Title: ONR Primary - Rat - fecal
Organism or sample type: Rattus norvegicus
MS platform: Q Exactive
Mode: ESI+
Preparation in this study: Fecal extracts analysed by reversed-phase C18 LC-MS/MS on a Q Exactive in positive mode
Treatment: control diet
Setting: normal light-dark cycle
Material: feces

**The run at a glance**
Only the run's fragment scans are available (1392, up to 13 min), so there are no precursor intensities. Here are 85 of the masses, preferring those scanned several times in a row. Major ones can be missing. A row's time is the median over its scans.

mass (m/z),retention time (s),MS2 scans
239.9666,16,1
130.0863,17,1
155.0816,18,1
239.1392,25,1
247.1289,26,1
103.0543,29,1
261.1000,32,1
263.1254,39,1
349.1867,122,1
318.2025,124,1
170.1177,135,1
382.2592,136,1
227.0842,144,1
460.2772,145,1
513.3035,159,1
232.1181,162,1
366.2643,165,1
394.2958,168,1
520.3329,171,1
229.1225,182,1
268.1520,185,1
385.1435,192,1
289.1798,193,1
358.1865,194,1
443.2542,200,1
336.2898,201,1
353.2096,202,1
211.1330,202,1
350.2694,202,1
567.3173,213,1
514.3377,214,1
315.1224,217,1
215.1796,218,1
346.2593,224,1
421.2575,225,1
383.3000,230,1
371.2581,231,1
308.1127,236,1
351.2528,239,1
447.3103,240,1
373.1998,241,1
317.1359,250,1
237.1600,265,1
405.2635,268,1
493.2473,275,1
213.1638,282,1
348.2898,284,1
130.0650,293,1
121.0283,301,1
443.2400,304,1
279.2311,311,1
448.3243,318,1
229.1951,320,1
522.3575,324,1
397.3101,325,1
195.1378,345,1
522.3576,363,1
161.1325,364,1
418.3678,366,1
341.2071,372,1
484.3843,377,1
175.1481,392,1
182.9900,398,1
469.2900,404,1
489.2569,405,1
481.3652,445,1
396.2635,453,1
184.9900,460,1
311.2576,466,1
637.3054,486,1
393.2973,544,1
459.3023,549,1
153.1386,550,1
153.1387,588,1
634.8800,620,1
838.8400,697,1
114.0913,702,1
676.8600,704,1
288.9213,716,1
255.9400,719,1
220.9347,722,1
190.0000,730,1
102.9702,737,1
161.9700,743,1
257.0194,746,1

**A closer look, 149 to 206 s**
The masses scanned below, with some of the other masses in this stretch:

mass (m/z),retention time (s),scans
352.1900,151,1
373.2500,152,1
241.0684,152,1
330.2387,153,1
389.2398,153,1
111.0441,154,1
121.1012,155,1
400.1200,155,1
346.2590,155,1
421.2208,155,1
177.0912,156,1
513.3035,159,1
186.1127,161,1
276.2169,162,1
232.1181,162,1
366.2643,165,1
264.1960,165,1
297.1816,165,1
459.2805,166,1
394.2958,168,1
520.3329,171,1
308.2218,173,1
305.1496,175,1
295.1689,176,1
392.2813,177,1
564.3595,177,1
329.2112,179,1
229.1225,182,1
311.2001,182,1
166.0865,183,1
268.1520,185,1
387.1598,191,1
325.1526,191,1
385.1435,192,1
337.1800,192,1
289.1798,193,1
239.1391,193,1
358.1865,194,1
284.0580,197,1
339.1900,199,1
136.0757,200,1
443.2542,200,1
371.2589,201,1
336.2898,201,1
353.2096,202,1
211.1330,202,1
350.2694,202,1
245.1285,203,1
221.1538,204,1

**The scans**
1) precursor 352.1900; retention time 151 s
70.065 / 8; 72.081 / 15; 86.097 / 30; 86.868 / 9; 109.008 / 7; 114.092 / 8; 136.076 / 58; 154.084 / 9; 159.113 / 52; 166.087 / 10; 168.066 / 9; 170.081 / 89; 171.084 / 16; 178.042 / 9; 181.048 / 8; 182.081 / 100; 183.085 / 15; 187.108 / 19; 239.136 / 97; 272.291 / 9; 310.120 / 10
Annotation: Best ion formula, uncertain: C14H30N3O5S+. This ion alone may not settle the call.
Peak assignments:
  m/z 70.065 C4H8N+
  m/z 72.081 C4H10N+
  m/z 86.097 C5H12N+
  m/z 114.092 C6H12NO+
  m/z 136.076 C8H10NO+
  m/z 159.113 C7H15N2O2+
  m/z 166.087 C9H12NO2+
  m/z 168.066 C8H10NO3+
  m/z 170.081 C8H12NO3+
  m/z 182.081 C9H12NO3+
  m/z 187.108 C8H15N2O3+

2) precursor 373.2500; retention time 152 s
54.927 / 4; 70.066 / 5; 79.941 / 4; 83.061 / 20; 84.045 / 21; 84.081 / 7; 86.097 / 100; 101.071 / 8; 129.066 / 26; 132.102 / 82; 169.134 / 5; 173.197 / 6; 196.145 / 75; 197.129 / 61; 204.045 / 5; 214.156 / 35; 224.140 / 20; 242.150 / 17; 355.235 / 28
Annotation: Best ion formula, uncertain: C22H33N2O3+.
Peak assignments:
  m/z 70.066 C4H8N+
  m/z 83.061 C4H7N2+
  m/z 84.045 C4H6NO+
  m/z 84.081 C5H10N+
  m/z 86.097 C5H12N+
  m/z 101.071 C4H9N2O+
  m/z 129.066 C5H9N2O2+
  m/z 132.102 C6H14NO2+
  m/z 169.134 C9H17N2O+
  m/z 197.129 C10H17N2O2+

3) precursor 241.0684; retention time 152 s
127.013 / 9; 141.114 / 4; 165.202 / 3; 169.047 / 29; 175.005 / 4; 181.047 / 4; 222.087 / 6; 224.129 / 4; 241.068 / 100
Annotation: Ion C9H14NaO6+, likely [M+Na]+ of C9H14O6; structure open.
Peak assignments:
  m/z 169.047 C6H10NaO4+ (C3H4O2 lost)
  m/z 181.047 C7H10NaO4+ (C2H4O2 lost)
  m/z 241.068 precursor
Structure candidates for C9H14O6 [M+Na]+, most likely first:
  triacetin, CC(=O)OCC(COC(C)=O)OC(C)=O 0.49
  other 0.51

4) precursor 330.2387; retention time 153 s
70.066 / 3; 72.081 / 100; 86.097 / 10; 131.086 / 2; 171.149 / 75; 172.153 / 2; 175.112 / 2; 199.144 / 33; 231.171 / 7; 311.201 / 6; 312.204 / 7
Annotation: Ion C16H32N3O4+, likely [M+H]+ of C16H31N3O4; structure open.
Peak assignments:
  m/z 72.081 C4H10N+
  m/z 86.097 C5H12N+
  m/z 171.149 C9H19N2O+
  m/z 199.144 C10H19N2O2+
  m/z 231.171 C11H23N2O3+ (C5H9NO lost)
Structure candidates for C16H31N3O4 [M+H]+, most likely first:
  Val-Val-Leu, CC(C)CC(NC(=O)C(NC(=O)C(N)C(C)C)C(C)C)C(=O)O 0.29
  Val-Val-Ile, CCC(C)C(NC(=O)C(NC(=O)C(N)C(C)C)C(C)C)C(=O)O 0.18
  other 0.53

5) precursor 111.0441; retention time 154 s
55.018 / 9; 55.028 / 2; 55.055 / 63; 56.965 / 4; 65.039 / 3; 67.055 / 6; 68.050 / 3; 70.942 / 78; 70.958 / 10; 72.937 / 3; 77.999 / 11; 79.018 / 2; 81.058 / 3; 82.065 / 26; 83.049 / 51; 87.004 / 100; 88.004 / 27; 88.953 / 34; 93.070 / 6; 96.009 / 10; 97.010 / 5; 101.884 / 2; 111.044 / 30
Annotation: Ion C6H7O2+, likely [M+H]+ of C6H6O2; structure open. Much of the strong signal is not assigned to this ion.

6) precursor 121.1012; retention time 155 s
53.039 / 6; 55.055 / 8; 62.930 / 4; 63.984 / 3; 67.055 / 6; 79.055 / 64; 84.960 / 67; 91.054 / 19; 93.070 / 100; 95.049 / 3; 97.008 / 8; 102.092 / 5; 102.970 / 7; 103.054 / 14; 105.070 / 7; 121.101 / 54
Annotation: Ion C9H13+, likely [M+H-H2O]+ of C9H14O; structure open. A better scan would help confirm this.
Peak assignments:
  m/z 53.039 C4H5+ (C5H8 lost)
  m/z 55.055 C4H7+ (C5H6 lost)
  m/z 67.055 C5H7+ (C4H6 lost)
  m/z 79.055 C6H7+ (C3H6 lost)
  m/z 91.054 C7H7+ (C2H6 lost)
  m/z 93.070 C7H9+ (C2H4 lost)
  m/z 105.070 C8H9+ (CH4 lost)
  m/z 121.101 precursor
Structure candidates for C9H14O [M+H-H2O]+, most likely first:
  cyclonona-2,6-dien-1-ol, OC1C=CCCC=CCC1 0.05
  nona-3,5,7-trien-2-ol, CC=CC=CC=CC(C)O 0.03
  other 0.92

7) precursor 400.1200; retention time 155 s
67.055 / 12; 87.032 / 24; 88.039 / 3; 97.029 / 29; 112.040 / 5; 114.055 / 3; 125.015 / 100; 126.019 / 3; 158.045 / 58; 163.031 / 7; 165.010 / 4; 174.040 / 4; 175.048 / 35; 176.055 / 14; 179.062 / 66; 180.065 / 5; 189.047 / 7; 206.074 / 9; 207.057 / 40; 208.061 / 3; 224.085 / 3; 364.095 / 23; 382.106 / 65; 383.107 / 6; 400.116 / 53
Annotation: By mass alone: 158.045 C6H8NO4+, 97.029 C5H5O2+, 67.055 C5H7+.

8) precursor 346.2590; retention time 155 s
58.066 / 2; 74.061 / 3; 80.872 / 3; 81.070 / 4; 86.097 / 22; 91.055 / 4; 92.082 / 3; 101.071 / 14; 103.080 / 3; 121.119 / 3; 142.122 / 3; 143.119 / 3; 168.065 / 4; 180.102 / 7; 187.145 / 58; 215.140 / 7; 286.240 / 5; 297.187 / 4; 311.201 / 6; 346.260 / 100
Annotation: Best ion formula, uncertain: C18H36NO5+. The call may need more than this one scan.

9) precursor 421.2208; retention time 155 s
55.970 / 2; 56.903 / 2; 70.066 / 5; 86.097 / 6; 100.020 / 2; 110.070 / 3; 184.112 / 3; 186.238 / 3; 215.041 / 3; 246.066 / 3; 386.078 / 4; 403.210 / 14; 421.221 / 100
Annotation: By mass alone: 86.097 C5H12N+, 70.066 C4H8N+. Commonly read as 86.097 (leucine or isoleucine immonium), 70.066 (proline immonium), though other structures fit.

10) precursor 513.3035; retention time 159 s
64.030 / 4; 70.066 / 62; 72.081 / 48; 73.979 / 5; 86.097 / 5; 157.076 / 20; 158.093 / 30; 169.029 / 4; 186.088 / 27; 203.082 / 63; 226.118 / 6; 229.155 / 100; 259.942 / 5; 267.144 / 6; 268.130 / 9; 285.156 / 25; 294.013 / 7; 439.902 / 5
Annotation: Best ion formula, uncertain: C23H41N6O7+.
Peak assignments:
  m/z 70.066 C4H8N+
  m/z 72.081 C4H10N+
  m/z 86.097 C5H12N+
  m/z 157.076 C10H9N2+
  m/z 158.093 C6H12N3O2+
  m/z 186.088 C7H12N3O3+
  m/z 203.082 C11H11N2O2+
  m/z 226.118 C10H16N3O3+
  m/z 229.155 C11H21N2O3+
  m/z 267.144 C11H23O7+
  m/z 268.130 C12H18N3O4+
  m/z 285.156 C12H21N4O4+

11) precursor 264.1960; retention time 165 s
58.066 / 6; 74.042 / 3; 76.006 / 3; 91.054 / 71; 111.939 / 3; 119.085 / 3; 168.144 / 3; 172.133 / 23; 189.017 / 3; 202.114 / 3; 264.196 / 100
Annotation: Ion C16H26NO2+, likely [M]+ of C16H26NO2; structure open. Class: Benzene and substituted derivatives.
Peak assignments:
  m/z 58.066 C3H8N+
  m/z 91.054 C7H7+
  m/z 119.085 C9H11+
  m/z 172.133 C9H18NO2+ (C7H8 lost)
  m/z 264.196 precursor
Structure candidates for C16H26NO2 [M]+, most likely first:
  C[N+](C)(CCCCCCC(=O)O)Cc1ccccc1 (in silico) 0.18
  other 0.82

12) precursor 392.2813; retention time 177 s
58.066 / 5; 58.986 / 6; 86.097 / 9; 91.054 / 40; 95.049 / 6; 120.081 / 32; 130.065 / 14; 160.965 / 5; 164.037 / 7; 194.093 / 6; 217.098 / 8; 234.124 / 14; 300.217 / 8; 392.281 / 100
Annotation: Best ion formula, uncertain: C23H38NO4+. A better scan would help confirm this.
Peak assignments:
  m/z 58.066 C3H8N+
  m/z 86.097 C5H12N+
  m/z 91.054 C7H7+
  m/z 95.049 C6H7O+
  m/z 120.081 C8H10N+
  m/z 130.065 C9H8N+
  m/z 300.217 C16H30NO4+ (C7H8 lost)
  m/z 392.281 precursor

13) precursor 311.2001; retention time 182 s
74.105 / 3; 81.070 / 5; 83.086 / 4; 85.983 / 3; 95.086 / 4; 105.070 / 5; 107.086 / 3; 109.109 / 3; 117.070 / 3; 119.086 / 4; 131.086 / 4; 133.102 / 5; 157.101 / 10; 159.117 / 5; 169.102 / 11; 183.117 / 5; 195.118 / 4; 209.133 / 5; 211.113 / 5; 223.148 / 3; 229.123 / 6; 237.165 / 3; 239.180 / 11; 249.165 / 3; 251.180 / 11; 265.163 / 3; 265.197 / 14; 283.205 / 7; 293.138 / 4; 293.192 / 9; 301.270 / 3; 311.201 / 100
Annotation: Composition C21H27O2+; not identified further.
Peak assignments:
  m/z 81.070 C6H9+
  m/z 83.086 C6H11+
  m/z 95.086 C7H11+
  m/z 105.070 C8H9+
  m/z 107.086 C8H11+
  m/z 117.070 C9H9+
  m/z 119.086 C9H11+
  m/z 131.086 C10H11+
  m/z 133.102 C10H13+
  m/z 157.101 C12H13+
  m/z 159.117 C12H15+
  m/z 169.102 C13H13+
  m/z 183.117 C14H15+
  m/z 195.118 C15H15+
  m/z 209.133 C16H17+
  m/z 211.113 C15H15O+
  m/z 223.148 C17H19+ (C4H8O2 lost)
  m/z 229.123 C15H17O2+ (C6H10 lost)
  m/z 237.165 C18H21+ (C3H6O2 lost)
  m/z 239.180 C18H23+ (C3H4O2 lost)
  m/z 249.165 C19H21+ (C2H6O2 lost)
  m/z 251.180 C19H23+ (C2H4O2 lost)
  m/z 283.205 C20H27O+ (CO lost)
  m/z 311.201 precursor

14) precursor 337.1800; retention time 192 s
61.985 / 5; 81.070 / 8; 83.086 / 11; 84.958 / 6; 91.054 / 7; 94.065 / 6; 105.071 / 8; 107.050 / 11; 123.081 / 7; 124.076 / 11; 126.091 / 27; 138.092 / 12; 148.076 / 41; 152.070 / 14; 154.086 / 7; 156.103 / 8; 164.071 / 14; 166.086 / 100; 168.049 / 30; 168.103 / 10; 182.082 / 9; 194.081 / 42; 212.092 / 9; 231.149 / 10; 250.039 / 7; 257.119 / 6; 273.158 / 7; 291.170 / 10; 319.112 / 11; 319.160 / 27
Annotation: By mass alone: 138.092 C8H12NO+, 126.091 C7H12NO+, 124.076 C7H10NO+, 123.081 C8H11O+, 107.050 C7H7O+, 105.071 C8H9+, 94.065 C6H8N+, 91.054 C7H7+, 83.086 C6H11+, 81.070 C6H9+.

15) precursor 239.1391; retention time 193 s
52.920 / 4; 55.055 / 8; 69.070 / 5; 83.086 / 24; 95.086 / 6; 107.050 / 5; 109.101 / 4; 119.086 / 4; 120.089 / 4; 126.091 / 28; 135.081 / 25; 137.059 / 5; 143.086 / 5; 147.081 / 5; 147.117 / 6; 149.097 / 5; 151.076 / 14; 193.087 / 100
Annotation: Ion C12H19N2O3+, likely [M+H]+ of C12H18N2O3; structure open. A better scan would help confirm this.
Peak assignments:
  m/z 55.055 C4H7+
  m/z 69.070 C5H9+
  m/z 83.086 C6H11+
  m/z 95.086 C7H11+
  m/z 107.050 C7H7O+
  m/z 119.086 C9H11+
  m/z 126.091 C7H12NO+
  m/z 135.081 C9H11O+
  m/z 137.059 C8H9O2+
  m/z 143.086 C11H11+
  m/z 147.081 C10H11O+ (C2H8N2O2 lost)
  m/z 147.117 C11H15+ (CH4N2O3 lost)
  m/z 149.097 C10H13O+ (C2H6N2O2 lost)
  m/z 151.076 C9H11O2+ (C3H8N2O lost)
  m/z 193.087 C11H13O3+ (CH6N2 lost)

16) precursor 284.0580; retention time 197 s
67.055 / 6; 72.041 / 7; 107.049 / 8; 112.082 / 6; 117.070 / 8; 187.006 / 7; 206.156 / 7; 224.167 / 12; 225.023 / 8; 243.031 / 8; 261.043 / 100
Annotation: By mass alone: 117.070 C9H9+, 107.049 C7H7O+, 67.055 C5H7+.

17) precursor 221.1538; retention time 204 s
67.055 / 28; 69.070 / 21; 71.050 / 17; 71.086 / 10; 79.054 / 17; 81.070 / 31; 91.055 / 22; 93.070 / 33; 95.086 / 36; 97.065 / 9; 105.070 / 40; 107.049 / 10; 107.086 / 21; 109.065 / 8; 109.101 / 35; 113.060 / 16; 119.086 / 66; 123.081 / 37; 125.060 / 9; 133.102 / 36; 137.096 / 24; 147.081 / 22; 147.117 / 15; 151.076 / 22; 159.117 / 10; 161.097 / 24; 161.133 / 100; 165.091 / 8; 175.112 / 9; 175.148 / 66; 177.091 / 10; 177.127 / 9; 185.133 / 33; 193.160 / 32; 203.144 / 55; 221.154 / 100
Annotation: Composition C14H21O2+; not identified further. A better scan would help confirm this.
Peak assignments:
  m/z 67.055 C5H7+
  m/z 69.070 C5H9+
  m/z 71.050 C4H7O+
  m/z 71.086 C5H11+
  m/z 79.054 C6H7+
  m/z 81.070 C6H9+
  m/z 91.055 C7H7+
  m/z 93.070 C7H9+
  m/z 95.086 C7H11+
  m/z 97.065 C6H9O+
  m/z 105.070 C8H9+
  m/z 107.049 C7H7O+
  m/z 107.086 C8H11+
  m/z 109.065 C7H9O+
  m/z 109.101 C8H13+
  m/z 113.060 C6H9O2+
  m/z 119.086 C9H11+
  m/z 123.081 C8H11O+ (C6H10O lost)
  m/z 125.060 C7H9O2+ (C7H12 lost)
  m/z 133.102 C10H13+ (C4H8O2 lost)
  m/z 137.096 C9H13O+ (C5H8O lost)
  m/z 147.081 C10H11O+ (C4H10O lost)
  m/z 147.117 C11H15+ (C3H6O2 lost)
  m/z 151.076 C9H11O2+ (C5H10 lost)
  m/z 159.117 C12H15+ (C2H6O2 lost)
  m/z 161.097 C11H13O+ (C3H8O lost)
  m/z 161.133 C12H17+ (C2H4O2 lost)
  m/z 165.091 C10H13O2+ (C4H8 lost)
  m/z 175.112 C12H15O+ (C2H6O lost)
  m/z 175.148 C13H19+ (CH2O2 lost)
  m/z 177.091 C11H13O2+ (C3H8 lost)
  m/z 177.127 C12H17O+ (C2H4O lost)
  m/z 185.133 C14H17+ (2 H2O lost)
  m/z 193.160 C13H21O+ (CO lost)
  m/z 203.144 C14H19O+ (H2O lost)
  m/z 221.154 precursor

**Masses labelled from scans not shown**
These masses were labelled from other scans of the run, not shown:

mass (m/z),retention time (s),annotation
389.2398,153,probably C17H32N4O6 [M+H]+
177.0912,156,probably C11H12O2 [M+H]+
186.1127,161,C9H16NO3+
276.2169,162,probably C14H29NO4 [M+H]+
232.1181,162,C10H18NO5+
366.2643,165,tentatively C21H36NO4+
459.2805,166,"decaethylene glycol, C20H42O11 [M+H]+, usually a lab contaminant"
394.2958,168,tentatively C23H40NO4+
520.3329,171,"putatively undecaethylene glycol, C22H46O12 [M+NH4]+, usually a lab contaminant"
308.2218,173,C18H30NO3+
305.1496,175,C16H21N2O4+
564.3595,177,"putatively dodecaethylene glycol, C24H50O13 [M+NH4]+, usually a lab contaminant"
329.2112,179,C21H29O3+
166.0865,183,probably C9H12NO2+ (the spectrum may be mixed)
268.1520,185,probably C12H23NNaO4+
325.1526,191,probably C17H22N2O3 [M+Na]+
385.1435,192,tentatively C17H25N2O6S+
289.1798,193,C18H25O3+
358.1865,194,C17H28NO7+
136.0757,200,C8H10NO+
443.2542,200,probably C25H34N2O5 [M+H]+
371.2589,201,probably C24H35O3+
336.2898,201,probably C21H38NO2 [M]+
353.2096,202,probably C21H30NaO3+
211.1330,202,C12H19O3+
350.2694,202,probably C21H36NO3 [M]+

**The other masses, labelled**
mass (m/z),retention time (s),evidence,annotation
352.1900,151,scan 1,tentatively C14H30N3O5S+
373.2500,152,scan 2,tentatively C22H33N2O3+
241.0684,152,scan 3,probably C9H14O6 [M+Na]+
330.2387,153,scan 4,probably C16H31N3O4 [M+H]+
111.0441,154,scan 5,probably C6H6O2 [M+H]+ (the spectrum may be mixed)
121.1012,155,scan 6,probably C9H14O [M+H-H2O]+
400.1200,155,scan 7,not assigned
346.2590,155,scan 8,tentatively C18H36NO5+
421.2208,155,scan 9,not assigned
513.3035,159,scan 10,tentatively C23H41N6O7+
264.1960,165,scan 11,probably C16H26NO2 [M]+
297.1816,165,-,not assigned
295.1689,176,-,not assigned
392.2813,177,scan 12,tentatively C23H38NO4+
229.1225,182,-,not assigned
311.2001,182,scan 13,C21H27O2+
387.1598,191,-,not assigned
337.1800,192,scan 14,not assigned
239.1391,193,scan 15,probably C12H18N2O3 [M+H]+
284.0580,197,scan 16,not assigned
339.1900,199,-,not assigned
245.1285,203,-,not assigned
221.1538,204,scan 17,probably C14H21O2+